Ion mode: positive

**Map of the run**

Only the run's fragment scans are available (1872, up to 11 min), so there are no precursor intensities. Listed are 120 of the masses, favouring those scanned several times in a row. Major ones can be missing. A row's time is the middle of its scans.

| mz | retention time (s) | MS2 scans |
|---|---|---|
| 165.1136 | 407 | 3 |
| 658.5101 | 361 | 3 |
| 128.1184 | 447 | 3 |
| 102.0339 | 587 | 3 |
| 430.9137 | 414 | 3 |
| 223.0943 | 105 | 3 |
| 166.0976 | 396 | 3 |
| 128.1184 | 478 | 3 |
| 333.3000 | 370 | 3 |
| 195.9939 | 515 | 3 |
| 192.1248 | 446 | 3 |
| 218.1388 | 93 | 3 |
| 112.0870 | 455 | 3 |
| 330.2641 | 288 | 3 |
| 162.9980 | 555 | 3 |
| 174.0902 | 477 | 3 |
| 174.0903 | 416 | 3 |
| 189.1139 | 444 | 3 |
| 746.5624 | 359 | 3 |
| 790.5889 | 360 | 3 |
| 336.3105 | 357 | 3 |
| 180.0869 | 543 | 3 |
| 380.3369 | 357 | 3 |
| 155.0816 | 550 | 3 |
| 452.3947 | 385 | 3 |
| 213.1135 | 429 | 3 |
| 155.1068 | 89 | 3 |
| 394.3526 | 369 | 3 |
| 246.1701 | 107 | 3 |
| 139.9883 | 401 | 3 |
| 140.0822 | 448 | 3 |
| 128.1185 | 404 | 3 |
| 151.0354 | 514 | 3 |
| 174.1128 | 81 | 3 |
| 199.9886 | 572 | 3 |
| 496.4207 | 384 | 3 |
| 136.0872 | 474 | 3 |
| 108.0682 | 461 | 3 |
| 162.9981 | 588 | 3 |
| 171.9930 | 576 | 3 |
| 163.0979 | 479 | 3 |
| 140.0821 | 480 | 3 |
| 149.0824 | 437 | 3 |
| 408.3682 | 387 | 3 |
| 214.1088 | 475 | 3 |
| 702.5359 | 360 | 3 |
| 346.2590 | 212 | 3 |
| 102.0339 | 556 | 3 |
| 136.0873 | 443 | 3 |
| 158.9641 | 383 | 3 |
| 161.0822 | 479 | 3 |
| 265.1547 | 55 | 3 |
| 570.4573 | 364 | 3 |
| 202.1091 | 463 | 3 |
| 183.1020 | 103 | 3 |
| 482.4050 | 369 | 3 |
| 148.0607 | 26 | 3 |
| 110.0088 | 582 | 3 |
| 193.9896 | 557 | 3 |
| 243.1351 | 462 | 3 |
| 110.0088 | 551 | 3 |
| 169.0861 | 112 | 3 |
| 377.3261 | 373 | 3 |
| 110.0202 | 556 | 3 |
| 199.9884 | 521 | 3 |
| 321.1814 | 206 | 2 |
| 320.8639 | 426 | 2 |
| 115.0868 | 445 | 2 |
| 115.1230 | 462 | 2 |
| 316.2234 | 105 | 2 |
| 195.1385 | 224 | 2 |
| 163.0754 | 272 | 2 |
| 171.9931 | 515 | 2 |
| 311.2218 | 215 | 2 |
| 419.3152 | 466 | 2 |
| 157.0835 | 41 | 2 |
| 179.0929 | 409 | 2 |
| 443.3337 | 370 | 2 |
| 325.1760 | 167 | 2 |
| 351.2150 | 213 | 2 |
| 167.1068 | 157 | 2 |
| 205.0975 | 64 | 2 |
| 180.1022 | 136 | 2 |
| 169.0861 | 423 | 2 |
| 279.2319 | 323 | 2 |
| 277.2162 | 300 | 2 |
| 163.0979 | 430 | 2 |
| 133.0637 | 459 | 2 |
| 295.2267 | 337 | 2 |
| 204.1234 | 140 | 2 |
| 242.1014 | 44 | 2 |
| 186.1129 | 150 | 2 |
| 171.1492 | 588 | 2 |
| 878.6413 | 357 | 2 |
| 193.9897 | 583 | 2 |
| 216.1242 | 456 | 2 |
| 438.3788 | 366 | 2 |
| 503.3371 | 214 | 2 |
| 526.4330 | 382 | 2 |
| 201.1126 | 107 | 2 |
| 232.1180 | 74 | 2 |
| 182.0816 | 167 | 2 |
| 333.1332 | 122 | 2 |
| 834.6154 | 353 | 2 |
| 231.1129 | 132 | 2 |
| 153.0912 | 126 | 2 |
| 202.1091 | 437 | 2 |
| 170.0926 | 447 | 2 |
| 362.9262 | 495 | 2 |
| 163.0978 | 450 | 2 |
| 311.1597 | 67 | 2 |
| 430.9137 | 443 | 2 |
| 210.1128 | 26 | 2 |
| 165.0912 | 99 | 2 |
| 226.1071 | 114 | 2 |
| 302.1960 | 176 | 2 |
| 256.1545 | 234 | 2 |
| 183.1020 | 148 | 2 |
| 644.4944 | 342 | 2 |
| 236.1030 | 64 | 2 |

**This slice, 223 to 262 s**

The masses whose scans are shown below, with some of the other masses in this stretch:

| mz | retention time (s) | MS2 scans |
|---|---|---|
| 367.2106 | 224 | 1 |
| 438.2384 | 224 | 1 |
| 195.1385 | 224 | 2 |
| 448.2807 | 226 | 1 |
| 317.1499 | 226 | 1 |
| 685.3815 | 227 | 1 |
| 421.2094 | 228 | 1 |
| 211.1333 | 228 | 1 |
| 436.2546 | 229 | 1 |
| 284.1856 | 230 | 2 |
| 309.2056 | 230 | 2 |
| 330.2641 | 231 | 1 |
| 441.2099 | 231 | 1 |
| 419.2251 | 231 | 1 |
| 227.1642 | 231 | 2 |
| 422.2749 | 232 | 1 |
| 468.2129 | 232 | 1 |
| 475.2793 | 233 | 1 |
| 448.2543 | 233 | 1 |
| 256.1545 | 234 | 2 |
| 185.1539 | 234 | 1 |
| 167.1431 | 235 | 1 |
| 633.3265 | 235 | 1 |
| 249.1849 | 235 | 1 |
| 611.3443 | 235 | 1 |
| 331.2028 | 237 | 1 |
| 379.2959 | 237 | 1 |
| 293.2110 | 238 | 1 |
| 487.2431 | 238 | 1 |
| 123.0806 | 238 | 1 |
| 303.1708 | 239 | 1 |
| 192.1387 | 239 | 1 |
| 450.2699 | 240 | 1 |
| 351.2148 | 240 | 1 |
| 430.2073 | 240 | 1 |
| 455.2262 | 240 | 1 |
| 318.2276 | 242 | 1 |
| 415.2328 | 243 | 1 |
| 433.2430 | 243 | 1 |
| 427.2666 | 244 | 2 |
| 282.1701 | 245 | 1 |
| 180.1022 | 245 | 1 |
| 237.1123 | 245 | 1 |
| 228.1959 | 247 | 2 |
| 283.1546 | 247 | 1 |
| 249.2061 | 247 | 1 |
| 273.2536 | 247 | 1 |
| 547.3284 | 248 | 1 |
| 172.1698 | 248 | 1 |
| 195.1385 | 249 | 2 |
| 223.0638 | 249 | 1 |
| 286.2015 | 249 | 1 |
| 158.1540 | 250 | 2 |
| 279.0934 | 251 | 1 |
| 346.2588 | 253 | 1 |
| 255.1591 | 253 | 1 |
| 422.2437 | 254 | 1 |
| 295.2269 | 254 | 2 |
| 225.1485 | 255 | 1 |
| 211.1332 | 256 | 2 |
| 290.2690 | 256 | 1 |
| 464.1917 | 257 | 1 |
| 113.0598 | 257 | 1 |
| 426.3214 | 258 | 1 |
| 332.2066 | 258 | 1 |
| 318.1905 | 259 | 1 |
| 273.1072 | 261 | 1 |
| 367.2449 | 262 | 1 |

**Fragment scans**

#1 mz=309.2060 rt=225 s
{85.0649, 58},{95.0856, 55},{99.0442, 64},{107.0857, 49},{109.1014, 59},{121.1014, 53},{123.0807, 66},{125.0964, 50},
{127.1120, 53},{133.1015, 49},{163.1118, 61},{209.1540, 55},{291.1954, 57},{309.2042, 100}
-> Composition C18H29O4+; not identified further.
Annotated peaks:
- 309.2042: C18H29O4+ (precursor)
- 291.1954: C18H27O3+ loss of H2O
- 209.1540: C13H21O2+
- 163.1118: C11H15O+
- 133.1015: C10H13+
- 127.1120: C8H15O+
- 125.0964: C8H13O+
- 123.0807: C8H11O+
- 121.1014: C9H13+
- 109.1014: C8H13+
- 107.0857: C8H11+
- 99.0442: C5H7O2+
- 95.0856: C7H11+
- 85.0649: C5H9O+

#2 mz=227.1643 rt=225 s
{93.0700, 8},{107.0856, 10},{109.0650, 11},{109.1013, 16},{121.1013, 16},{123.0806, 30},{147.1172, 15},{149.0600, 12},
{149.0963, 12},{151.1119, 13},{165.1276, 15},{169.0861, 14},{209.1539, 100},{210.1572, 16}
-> Composition C13H23O3+; not identified further.
Annotated peaks:
- 209.1539: C13H21O2+ loss of H2O
- 169.0861: C9H13O3+ loss of C4H10
- 165.1276: C11H17O+ loss of C2H6O2
- 151.1119: C10H15O+ loss of C3H8O2
- 149.0963: C10H13O+
- 147.1172: C11H15+
- 123.0806: C8H11O+
- 121.1013: C9H13+
- 109.1013: C8H13+
- 109.0650: C7H9O+
- 107.0856: C8H11+
- 93.0700: C7H9+

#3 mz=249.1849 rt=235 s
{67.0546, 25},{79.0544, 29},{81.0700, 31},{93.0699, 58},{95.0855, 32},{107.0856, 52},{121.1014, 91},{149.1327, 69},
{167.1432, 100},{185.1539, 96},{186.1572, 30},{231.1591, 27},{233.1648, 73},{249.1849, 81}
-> Composition C16H25O2+; not identified further.
Annotated peaks:
- 249.1849: C16H25O2+ (precursor)
- 185.1539: C11H21O2+ loss of C5H4
- 167.1432: C11H19O+ loss of C5H6O
- 149.1327: C11H17+
- 121.1014: C9H13+
- 107.0856: C8H11+
- 95.0855: C7H11+
- 93.0699: C7H9+
- 81.0700: C6H9+
- 79.0544: C6H7+
- 67.0546: C5H7+

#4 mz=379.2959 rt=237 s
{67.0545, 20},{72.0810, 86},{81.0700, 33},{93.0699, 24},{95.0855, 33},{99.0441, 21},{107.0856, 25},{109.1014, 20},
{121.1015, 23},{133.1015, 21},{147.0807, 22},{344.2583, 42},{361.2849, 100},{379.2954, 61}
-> C22H39N2O3+; most likely C22H38N2O3 as [M+H]+. No structure assigned.
Annotated peaks:
- 379.2954: C22H39N2O3+ (precursor)
- 361.2849: C22H37N2O2+ loss of H2O
- 344.2583: C22H34NO2+ loss of H2O + NH3
- 147.0807: C10H11O+
- 133.1015: C10H13+
- 121.1015: C9H13+
- 109.1014: C8H13+
- 107.0856: C8H11+
- 99.0441: C5H7O2+
- 95.0855: C7H11+
- 93.0699: C7H9+
- 81.0700: C6H9+
- 72.0810: C4H10N+
- 67.0545: C5H7+

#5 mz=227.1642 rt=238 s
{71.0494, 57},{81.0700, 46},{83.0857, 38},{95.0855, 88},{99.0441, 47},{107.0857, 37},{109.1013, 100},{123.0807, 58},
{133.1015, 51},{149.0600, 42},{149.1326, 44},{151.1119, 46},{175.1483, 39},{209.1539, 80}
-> C13H23O3+; most likely C13H22O3 as [M+H]+. No structure assigned.
Annotated peaks:
- 209.1539: C13H21O2+ loss of H2O
- 151.1119: C10H15O+ loss of C3H8O2
- 149.1326: C11H17+ loss of C2H6O3
- 133.1015: C10H13+
- 123.0807: C8H11O+
- 109.1013: C8H13+
- 107.0857: C8H11+
- 99.0441: C5H7O2+
- 95.0855: C7H11+
- 83.0857: C6H11+
- 81.0700: C6H9+
- 71.0494: C4H7O+

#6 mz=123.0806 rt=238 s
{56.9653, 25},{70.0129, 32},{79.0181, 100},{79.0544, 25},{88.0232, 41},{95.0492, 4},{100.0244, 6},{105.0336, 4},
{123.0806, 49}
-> C8H11O+; most likely C8H10O as [M+H]+. No structure assigned.
Annotated peaks:
- 123.0806: C8H11O+ (precursor)
- 95.0492: C6H7O+ loss of C2H4
- 79.0544: C6H7+ loss of C2H4O
- 79.0181: C5H3O+ loss of C3H8

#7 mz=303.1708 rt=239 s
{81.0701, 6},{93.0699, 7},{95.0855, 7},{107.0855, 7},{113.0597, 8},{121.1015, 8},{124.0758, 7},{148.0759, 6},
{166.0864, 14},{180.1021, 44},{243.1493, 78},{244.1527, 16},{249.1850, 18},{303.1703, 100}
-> C17H23N2O3+; most likely C17H22N2O3 as [M+H]+. No structure assigned.
Annotated peaks:
- 303.1703: C17H23N2O3+ (precursor)
- 243.1493: C15H19N2O+ loss of C2H4O2
- 180.1021: C10H14NO2+
- 166.0864: C9H12NO2+
- 148.0759: C9H10NO+
- 124.0758: C7H10NO+
- 121.1015: C9H13+
- 113.0597: C6H9O2+
- 107.0855: C8H11+
- 95.0855: C7H11+
- 93.0699: C7H9+
- 81.0701: C6H9+
Possible structures for C17H22N2O3 [M+H]+ (probability):
- CCC1=C(C)C(=O)NC1=Cc1[nH]c(C)c(CCC(=O)O)c1C: 15%
- not listed: 85%

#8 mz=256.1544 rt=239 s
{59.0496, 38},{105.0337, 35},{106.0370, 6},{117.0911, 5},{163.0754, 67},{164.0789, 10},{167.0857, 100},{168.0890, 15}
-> C13H22NO4+; most likely C13H18O4 as [M+NH4]+. No structure assigned. Class: Benzene and substituted derivatives.
Annotated peaks:
- 167.0857: C13H11+
- 163.0754: C10H11O2+
- 117.0911: C6H13O2+
- 105.0337: C7H5O+
- 59.0496: C3H7O+
Possible structures for C13H18O4 [M+NH4]+ (probability):
- 1-(2-hydroxypropoxy)propan-2-yl benzoate, CC(O)COCC(C)OC(=O)c1ccccc1: 14%
- 1-(1-hydroxypropan-2-yloxy)propan-2-yl benzoate, CC(CO)OCC(C)OC(=O)c1ccccc1: 9%
- 2-(2-hydroxypropoxy)propyl benzoate, CC(O)COC(C)COC(=O)c1ccccc1: 5%
- 2-(1-hydroxypropan-2-yloxy)propyl benzoate, CC(CO)OC(C)COC(=O)c1ccccc1: 4%
- 3-(3-hydroxypropoxy)propyl benzoate, O=C(OCCCOCCCO)c1ccccc1: 3%
- not listed: 65%

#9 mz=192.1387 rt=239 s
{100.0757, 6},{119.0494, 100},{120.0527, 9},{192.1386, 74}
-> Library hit: DEET; C12H17NO; [M+H]+; C(C)N(CC)C(=O)c1cccc(C)c1. (Benzenoids / Benzene and substituted derivatives).
Annotated peaks:
- 192.1386: C12H18NO+ (precursor)
- 119.0494: C8H7O+ (*C(=O)c1cccc(C)c1)
- 100.0757: C5H10NO+ (*C(=O)N(CC)CC)

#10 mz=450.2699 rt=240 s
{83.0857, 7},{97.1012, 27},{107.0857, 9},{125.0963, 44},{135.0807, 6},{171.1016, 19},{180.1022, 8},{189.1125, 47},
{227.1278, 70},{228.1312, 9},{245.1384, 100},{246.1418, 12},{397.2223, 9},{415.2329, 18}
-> Best ion formula, uncertain: C21H40NO9+.
Annotated peaks:
- 415.2329: C21H35O8+ loss of H2O + NH3
- 397.2223: C21H33O7+ loss of 2 H2O + NH3
- 245.1384: C12H21O5+
- 227.1278: C12H19O4+
- 189.1125: C9H17O4+
- 180.1022: C10H14NO2+
- 171.1016: C9H15O3+
- 135.0807: C9H11O+
- 125.0963: C8H13O+
- 107.0857: C8H11+
- 97.1012: C7H13+
- 83.0857: C6H11+

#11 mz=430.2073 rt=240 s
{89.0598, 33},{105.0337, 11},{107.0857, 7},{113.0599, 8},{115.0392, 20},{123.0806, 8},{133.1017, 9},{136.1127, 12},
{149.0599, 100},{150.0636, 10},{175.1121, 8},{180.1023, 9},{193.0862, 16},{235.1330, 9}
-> C20H32NO9+; most likely C20H28O9 as [M+NH4]+. No structure assigned. Class: Benzene and substituted derivatives.
Annotated peaks:
- 235.1330: C14H19O3+
- 193.0862: C11H13O3+
- 180.1023: C10H14NO2+
- 175.1121: C12H15O+
- 149.0599: C9H9O2+
- 133.1017: C10H13+
- 123.0806: C8H11O+
- 115.0392: C5H7O3+
- 113.0599: C6H9O2+
- 107.0857: C8H11+
- 105.0337: C7H5O+
- 89.0598: C4H9O2+
Possible structures for C20H28O9 [M+NH4]+ (probability):
- O=C(CCCC(=O)OCCOCCOC(=O)c1ccccc1)OCCOCCO (in silico): 13%
- not listed: 87%

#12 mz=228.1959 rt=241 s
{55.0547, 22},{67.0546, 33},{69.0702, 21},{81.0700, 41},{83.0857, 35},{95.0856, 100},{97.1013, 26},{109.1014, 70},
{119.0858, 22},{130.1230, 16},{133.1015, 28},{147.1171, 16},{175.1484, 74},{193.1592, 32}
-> Composition C13H26NO2+; not identified further. Class: Fatty Acyls.
Annotated peaks:
- 193.1592: C13H21O+ loss of H2O + NH3
- 175.1484: C13H19+ loss of 2 H2O + NH3
- 147.1171: C11H15+
- 133.1015: C10H13+
- 130.1230: C7H16NO+ loss of C6H10O
- 119.0858: C9H11+
- 109.1014: C8H13+
- 97.1013: C7H13+
- 95.0856: C7H11+
- 83.0857: C6H11+
- 81.0700: C6H9+
- 69.0702: C5H9+
- 67.0546: C5H7+
- 55.0547: C4H7+

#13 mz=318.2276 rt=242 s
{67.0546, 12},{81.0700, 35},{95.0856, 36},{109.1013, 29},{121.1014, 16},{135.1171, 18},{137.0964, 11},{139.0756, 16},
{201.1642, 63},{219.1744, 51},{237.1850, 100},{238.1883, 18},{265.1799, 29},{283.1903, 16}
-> Composition C16H32NO5+; not identified further.
Annotated peaks:
- 283.1903: C16H27O4+ loss of H2O + NH3
- 265.1799: C16H25O3+ loss of 2 H2O + NH3
- 237.1850: C15H25O2+
- 219.1744: C15H23O+
- 201.1642: C15H21+
- 139.0756: C8H11O2+
- 137.0964: C9H13O+
- 135.1171: C10H15+
- 121.1014: C9H13+
- 109.1013: C8H13+
- 95.0856: C7H11+
- 81.0700: C6H9+
- 67.0546: C5H7+

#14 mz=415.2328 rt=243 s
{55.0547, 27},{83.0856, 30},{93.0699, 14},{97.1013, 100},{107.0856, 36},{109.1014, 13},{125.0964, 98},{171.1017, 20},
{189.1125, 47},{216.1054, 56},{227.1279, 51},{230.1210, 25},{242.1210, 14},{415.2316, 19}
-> Composition C21H35O8+; not identified further.
Annotated peaks:
- 415.2316: C21H35O8+ (precursor)
- 227.1279: C12H19O4+
- 189.1125: C9H17O4+
- 171.1017: C9H15O3+
- 125.0964: C8H13O+
- 109.1014: C8H13+
- 107.0856: C8H11+
- 97.1013: C7H13+
- 93.0699: C7H9+
- 83.0856: C6H11+
- 55.0547: C4H7+

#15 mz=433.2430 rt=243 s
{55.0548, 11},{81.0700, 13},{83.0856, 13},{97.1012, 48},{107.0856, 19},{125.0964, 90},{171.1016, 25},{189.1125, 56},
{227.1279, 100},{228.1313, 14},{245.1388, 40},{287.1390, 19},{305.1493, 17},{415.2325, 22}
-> Best ion formula, uncertain: C21H37O9+.
Annotated peaks:
- 415.2325: C21H35O8+ loss of H2O
- 245.1388: C12H21O5+
- 227.1279: C12H19O4+
- 189.1125: C9H17O4+
- 171.1016: C9H15O3+
- 125.0964: C8H13O+
- 107.0856: C8H11+
- 97.1012: C7H13+
- 83.0856: C6H11+
- 81.0700: C6H9+
- 55.0548: C4H7+

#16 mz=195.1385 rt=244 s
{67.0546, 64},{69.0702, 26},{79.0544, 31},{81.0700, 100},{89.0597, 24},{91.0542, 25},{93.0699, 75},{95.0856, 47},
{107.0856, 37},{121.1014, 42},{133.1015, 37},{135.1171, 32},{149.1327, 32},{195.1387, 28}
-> Composition C12H19O2+; not identified further.
Annotated peaks:
- 195.1387: C12H19O2+ (precursor)
- 149.1327: C11H17+ loss of CH2O2
- 135.1171: C10H15+ loss of C2H4O2
- 133.1015: C10H13+ loss of C2H6O2
- 121.1014: C9H13+ loss of C3H6O2
- 107.0856: C8H11+ loss of C4H8O2
- 95.0856: C7H11+
- 93.0699: C7H9+
- 91.0542: C7H7+
- 81.0700: C6H9+
- 79.0544: C6H7+
- 69.0702: C5H9+
- 67.0546: C5H7+

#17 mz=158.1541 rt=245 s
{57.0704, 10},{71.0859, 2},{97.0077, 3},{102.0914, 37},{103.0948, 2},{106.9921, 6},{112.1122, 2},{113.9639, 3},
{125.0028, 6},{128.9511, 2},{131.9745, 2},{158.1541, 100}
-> Composition C9H20NO+; not identified further.
Annotated peaks:
- 158.1541: C9H20NO+ (precursor)
- 112.1122: C7H14N+ loss of C2H6O
- 102.0914: C5H12NO+ loss of C4H8
- 71.0859: C5H11+ loss of C4H9NO
- 57.0704: C4H9+

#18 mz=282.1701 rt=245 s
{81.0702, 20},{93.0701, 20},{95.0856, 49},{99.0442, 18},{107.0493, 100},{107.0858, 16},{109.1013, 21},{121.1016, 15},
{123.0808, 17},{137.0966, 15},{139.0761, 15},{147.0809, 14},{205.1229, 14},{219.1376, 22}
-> Composition C15H24NO4+; not identified further.
Annotated peaks:
- 219.1376: C14H19O2+ loss of CH5NO2
- 205.1229: C13H17O2+ loss of C2H7NO2
- 147.0809: C10H11O+
- 139.0761: C8H11O2+
- 137.0966: C9H13O+
- 123.0808: C8H11O+
- 121.1016: C9H13+
- 109.1013: C8H13+
- 107.0858: C8H11+
- 107.0493: C7H7O+
- 99.0442: C5H7O2+
- 95.0856: C7H11+
- 93.0701: C7H9+
- 81.0702: C6H9+

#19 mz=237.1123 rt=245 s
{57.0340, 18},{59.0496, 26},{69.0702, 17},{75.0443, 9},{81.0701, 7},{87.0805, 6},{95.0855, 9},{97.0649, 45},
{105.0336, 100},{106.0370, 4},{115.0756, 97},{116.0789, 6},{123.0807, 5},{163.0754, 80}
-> C13H17O4+; most likely C13H16O4 as [M+H]+. No structure assigned.
Annotated peaks:
- 163.0754: C10H11O2+ loss of C3H6O2
- 123.0807: C8H11O+
- 115.0756: C6H11O2+
- 105.0336: C7H5O+
- 97.0649: C6H9O+
- 95.0855: C7H11+
- 87.0805: C5H11O+
- 81.0701: C6H9+
- 75.0443: C3H7O2+
- 69.0702: C5H9+
- 59.0496: C3H7O+
- 57.0340: C3H5O+

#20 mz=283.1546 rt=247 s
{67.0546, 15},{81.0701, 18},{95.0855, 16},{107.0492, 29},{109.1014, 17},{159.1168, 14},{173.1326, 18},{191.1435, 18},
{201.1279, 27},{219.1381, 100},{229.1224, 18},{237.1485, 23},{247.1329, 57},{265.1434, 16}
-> Composition C15H23O5+; not identified further.
Annotated peaks:
- 265.1434: C15H21O4+ loss of H2O
- 247.1329: C15H19O3+ loss of 2 H2O
- 237.1485: C14H21O3+ loss of CH2O2
- 229.1224: C15H17O2+ loss of 3 H2O
- 219.1381: C14H19O2+ loss of CH2O2 + H2O
- 201.1279: C14H17O+
- 191.1435: C13H19O+ loss of C2H4O4
- 173.1326: C13H17+
- 159.1168: C12H15+
- 109.1014: C8H13+
- 107.0492: C7H7O+
- 95.0855: C7H11+
- 81.0701: C6H9+
- 67.0546: C5H7+

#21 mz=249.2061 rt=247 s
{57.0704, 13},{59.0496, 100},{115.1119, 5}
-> C13H29O4+; most likely C13H28O4 as [M+H]+. No structure assigned.
Annotated peaks:
- 115.1119: C7H15O+
- 59.0496: C3H7O+
- 57.0704: C4H9+
Possible structures for C13H28O4 [M+H]+ (probability):
- Tri(propylene glycol) butyl ether, CCCCOCC(C)OCC(C)OCC(C)O: 11%
- 2-[2-(2-butoxypropoxy)propoxy]propan-1-ol, CCCCOC(C)COC(C)COC(C)CO: 4%
- 3-[3-(3-butoxypropoxy)propoxy]propan-1-ol, CCCCOCCCOCCCOCCCO: 3%
- not listed: 82%

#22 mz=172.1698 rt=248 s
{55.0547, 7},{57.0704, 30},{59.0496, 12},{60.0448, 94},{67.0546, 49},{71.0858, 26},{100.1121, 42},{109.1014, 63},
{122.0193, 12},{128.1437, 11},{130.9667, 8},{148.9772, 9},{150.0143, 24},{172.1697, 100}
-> C10H22NO+; most likely C10H21NO as [M+H]+. No structure assigned.
Annotated peaks:
- 172.1697: C10H22NO+ (precursor)
- 128.1437: C8H18N+ loss of C2H4O
- 109.1014: C8H13+
- 100.1121: C6H14N+ loss of C4H8O
- 71.0858: C5H11+
- 67.0546: C5H7+
- 60.0448: C2H6NO+
- 59.0496: C3H7O+
- 57.0704: C4H9+
- 55.0547: C4H7+

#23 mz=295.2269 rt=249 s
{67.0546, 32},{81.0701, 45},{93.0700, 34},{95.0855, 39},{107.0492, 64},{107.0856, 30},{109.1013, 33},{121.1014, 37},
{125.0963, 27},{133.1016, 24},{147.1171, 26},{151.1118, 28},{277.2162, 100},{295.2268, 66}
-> Composition C18H31O3+; not identified further.
Annotated peaks:
- 295.2268: C18H31O3+ (precursor)
- 277.2162: C18H29O2+ loss of H2O
- 151.1118: C10H15O+
- 147.1171: C11H15+
- 133.1016: C10H13+
- 125.0963: C8H13O+
- 121.1014: C9H13+
- 109.1013: C8H13+
- 107.0856: C8H11+
- 107.0492: C7H7O+
- 95.0855: C7H11+
- 93.0700: C7H9+
- 81.0701: C6H9+
- 67.0546: C5H7+

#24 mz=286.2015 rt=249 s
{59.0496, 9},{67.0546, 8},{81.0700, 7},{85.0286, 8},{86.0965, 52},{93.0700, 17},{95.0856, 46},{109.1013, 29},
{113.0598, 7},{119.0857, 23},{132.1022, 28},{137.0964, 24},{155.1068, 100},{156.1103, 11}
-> Composition C15H28NO4+; not identified further.
Annotated peaks:
- 155.1068: C9H15O2+
- 137.0964: C9H13O+
- 132.1022: C6H14NO2+
- 119.0857: C9H11+
- 113.0598: C6H9O2+
- 109.1013: C8H13+
- 95.0856: C7H11+
- 93.0700: C7H9+
- 86.0965: C5H12N+
- 85.0286: C4H5O2+
- 81.0700: C6H9+
- 67.0546: C5H7+
- 59.0496: C3H7O+

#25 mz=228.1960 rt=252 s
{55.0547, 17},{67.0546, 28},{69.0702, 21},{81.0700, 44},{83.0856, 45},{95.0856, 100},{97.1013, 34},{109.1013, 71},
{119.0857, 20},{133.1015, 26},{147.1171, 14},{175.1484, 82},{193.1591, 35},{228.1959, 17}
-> Composition C13H26NO2+; not identified further. Class: Fatty Acyls.
Annotated peaks:
- 228.1959: C13H26NO2+ (precursor)
- 193.1591: C13H21O+ loss of H2O + NH3
- 175.1484: C13H19+ loss of 2 H2O + NH3
- 147.1171: C11H15+
- 133.1015: C10H13+
- 119.0857: C9H11+
- 109.1013: C8H13+
- 97.1013: C7H13+
- 95.0856: C7H11+
- 83.0856: C6H11+
- 81.0700: C6H9+
- 69.0702: C5H9+
- 67.0546: C5H7+
- 55.0547: C4H7+

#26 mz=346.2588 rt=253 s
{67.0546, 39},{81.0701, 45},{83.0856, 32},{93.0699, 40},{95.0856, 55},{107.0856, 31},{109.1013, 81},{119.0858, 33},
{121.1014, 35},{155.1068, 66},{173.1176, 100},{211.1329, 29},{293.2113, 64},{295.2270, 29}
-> C18H36NO5+; most likely C18H32O5 as [M+NH4]+. No structure assigned.
Annotated peaks:
- 293.2113: C18H29O3+ loss of 2 H2O + NH3
- 173.1176: C9H17O3+
- 155.1068: C9H15O2+
- 121.1014: C9H13+
- 119.0858: C9H11+
- 109.1013: C8H13+
- 107.0856: C8H11+
- 95.0856: C7H11+
- 93.0699: C7H9+
- 83.0856: C6H11+
- 81.0701: C6H9+
- 67.0546: C5H7+

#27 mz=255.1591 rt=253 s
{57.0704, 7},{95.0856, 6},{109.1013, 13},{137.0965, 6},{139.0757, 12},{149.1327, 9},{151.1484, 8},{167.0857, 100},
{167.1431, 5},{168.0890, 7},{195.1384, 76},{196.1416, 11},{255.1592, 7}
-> Composition C14H23O4+; not identified further.
Annotated peaks:
- 255.1592: C14H23O4+ (precursor)
- 195.1384: C12H19O2+ loss of C2H4O2
- 167.1431: C11H19O+ loss of C3H4O3
- 167.0857: C13H11+
- 151.1484: C11H19+
- 149.1327: C11H17+
- 139.0757: C8H11O2+
- 137.0965: C9H13O+
- 109.1013: C8H13+
- 95.0856: C7H11+
- 57.0704: C4H9+

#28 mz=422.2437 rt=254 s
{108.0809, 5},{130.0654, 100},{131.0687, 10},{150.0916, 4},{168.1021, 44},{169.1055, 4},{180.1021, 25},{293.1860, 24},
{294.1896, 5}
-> C25H32N3O3+; most likely C25H31N3O3 as [M+H]+. No structure assigned.
Annotated peaks:
- 293.1860: C16H25N2O3+
- 180.1021: C10H14NO2+
- 168.1021: C9H14NO2+
- 150.0916: C9H12NO+
- 130.0654: C9H8N+
- 108.0809: C7H10N+

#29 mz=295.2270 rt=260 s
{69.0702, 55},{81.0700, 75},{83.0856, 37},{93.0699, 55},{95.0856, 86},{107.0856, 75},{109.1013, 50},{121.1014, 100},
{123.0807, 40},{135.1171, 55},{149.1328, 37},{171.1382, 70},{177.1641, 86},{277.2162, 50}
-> Composition C18H31O3+; not identified further.
Annotated peaks:
- 277.2162: C18H29O2+ loss of H2O
- 177.1641: C13H21+
- 171.1382: C10H19O2+
- 149.1328: C11H17+
- 135.1171: C10H15+
- 123.0807: C8H11O+
- 121.1014: C9H13+
- 109.1013: C8H13+
- 107.0856: C8H11+
- 95.0856: C7H11+
- 93.0699: C7H9+
- 83.0856: C6H11+
- 81.0700: C6H9+
- 69.0702: C5H9+

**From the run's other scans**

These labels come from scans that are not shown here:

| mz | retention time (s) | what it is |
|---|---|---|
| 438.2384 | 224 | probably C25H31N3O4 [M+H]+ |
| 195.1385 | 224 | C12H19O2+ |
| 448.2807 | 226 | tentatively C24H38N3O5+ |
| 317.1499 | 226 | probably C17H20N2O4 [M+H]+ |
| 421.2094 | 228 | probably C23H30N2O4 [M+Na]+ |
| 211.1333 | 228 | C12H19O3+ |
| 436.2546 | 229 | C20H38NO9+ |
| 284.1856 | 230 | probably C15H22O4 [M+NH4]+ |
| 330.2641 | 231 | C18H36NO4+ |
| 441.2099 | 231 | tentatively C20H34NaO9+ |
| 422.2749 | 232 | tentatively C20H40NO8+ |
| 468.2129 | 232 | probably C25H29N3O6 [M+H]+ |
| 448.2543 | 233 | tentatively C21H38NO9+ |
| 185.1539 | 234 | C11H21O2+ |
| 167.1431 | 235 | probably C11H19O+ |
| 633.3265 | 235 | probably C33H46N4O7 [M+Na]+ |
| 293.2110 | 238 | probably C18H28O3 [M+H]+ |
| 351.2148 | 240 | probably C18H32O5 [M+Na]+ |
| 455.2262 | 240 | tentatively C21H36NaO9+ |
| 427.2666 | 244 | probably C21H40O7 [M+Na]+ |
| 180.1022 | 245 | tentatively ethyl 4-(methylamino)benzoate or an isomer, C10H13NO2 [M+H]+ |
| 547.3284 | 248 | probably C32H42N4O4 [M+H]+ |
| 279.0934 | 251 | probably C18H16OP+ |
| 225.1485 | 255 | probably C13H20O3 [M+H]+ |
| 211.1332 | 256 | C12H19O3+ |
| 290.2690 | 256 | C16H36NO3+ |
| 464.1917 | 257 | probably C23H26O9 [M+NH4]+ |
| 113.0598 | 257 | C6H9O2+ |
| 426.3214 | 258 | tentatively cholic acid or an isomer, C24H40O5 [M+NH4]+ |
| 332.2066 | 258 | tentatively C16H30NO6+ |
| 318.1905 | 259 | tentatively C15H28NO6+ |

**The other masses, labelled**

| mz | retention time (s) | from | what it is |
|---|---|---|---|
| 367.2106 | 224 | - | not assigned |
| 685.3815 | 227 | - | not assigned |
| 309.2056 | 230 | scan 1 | C18H29O4+ |
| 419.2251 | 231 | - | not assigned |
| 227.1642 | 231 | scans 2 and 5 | probably C13H22O3 [M+H]+ |
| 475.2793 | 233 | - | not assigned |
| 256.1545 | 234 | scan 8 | probably C13H18O4 [M+NH4]+ |
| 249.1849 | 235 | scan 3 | C16H25O2+ |
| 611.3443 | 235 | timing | probably [M+H]+ of the molecule that gives 633.3265 (C33H46N4O7) |
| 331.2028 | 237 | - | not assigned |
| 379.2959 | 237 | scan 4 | probably C22H38N2O3 [M+H]+ |
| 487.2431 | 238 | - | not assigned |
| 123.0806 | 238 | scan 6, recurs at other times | probably C8H10O [M+H]+ (perhaps background, or a peak's tail) |
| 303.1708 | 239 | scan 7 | probably C17H22N2O3 [M+H]+ |
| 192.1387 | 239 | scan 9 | putatively DEET, C12H17NO [M+H]+ |
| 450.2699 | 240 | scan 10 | tentatively C21H40NO9+ |
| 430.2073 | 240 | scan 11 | probably C20H28O9 [M+NH4]+ |
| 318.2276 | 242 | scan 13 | C16H32NO5+ |
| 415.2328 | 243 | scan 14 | C21H35O8+ |
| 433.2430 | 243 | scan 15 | tentatively C21H37O9+ |
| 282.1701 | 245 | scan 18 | C15H24NO4+ |
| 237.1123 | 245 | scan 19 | probably C13H16O4 [M+H]+ |
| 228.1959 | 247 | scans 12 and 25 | C13H26NO2+ |
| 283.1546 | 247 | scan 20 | C15H23O5+ |
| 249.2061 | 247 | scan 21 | probably C13H28O4 [M+H]+ |
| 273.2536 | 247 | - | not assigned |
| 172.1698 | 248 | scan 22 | probably C10H21NO [M+H]+ |
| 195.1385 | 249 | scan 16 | C12H19O2+ |
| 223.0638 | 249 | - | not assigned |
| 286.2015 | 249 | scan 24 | C15H28NO4+ |
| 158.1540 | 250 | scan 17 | C9H20NO+ |
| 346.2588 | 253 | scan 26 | probably C18H32O5 [M+NH4]+ |
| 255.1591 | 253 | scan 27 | C14H23O4+ |
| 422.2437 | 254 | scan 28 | probably C25H31N3O3 [M+H]+ |
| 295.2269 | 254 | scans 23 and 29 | C18H31O3+ |
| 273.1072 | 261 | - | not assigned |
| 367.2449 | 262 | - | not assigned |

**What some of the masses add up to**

- At 235 s, 2 masses probably come from one molecule, C33H46N4O7: 633.3265 [M+Na]+ and 611.3443 [M+H]+.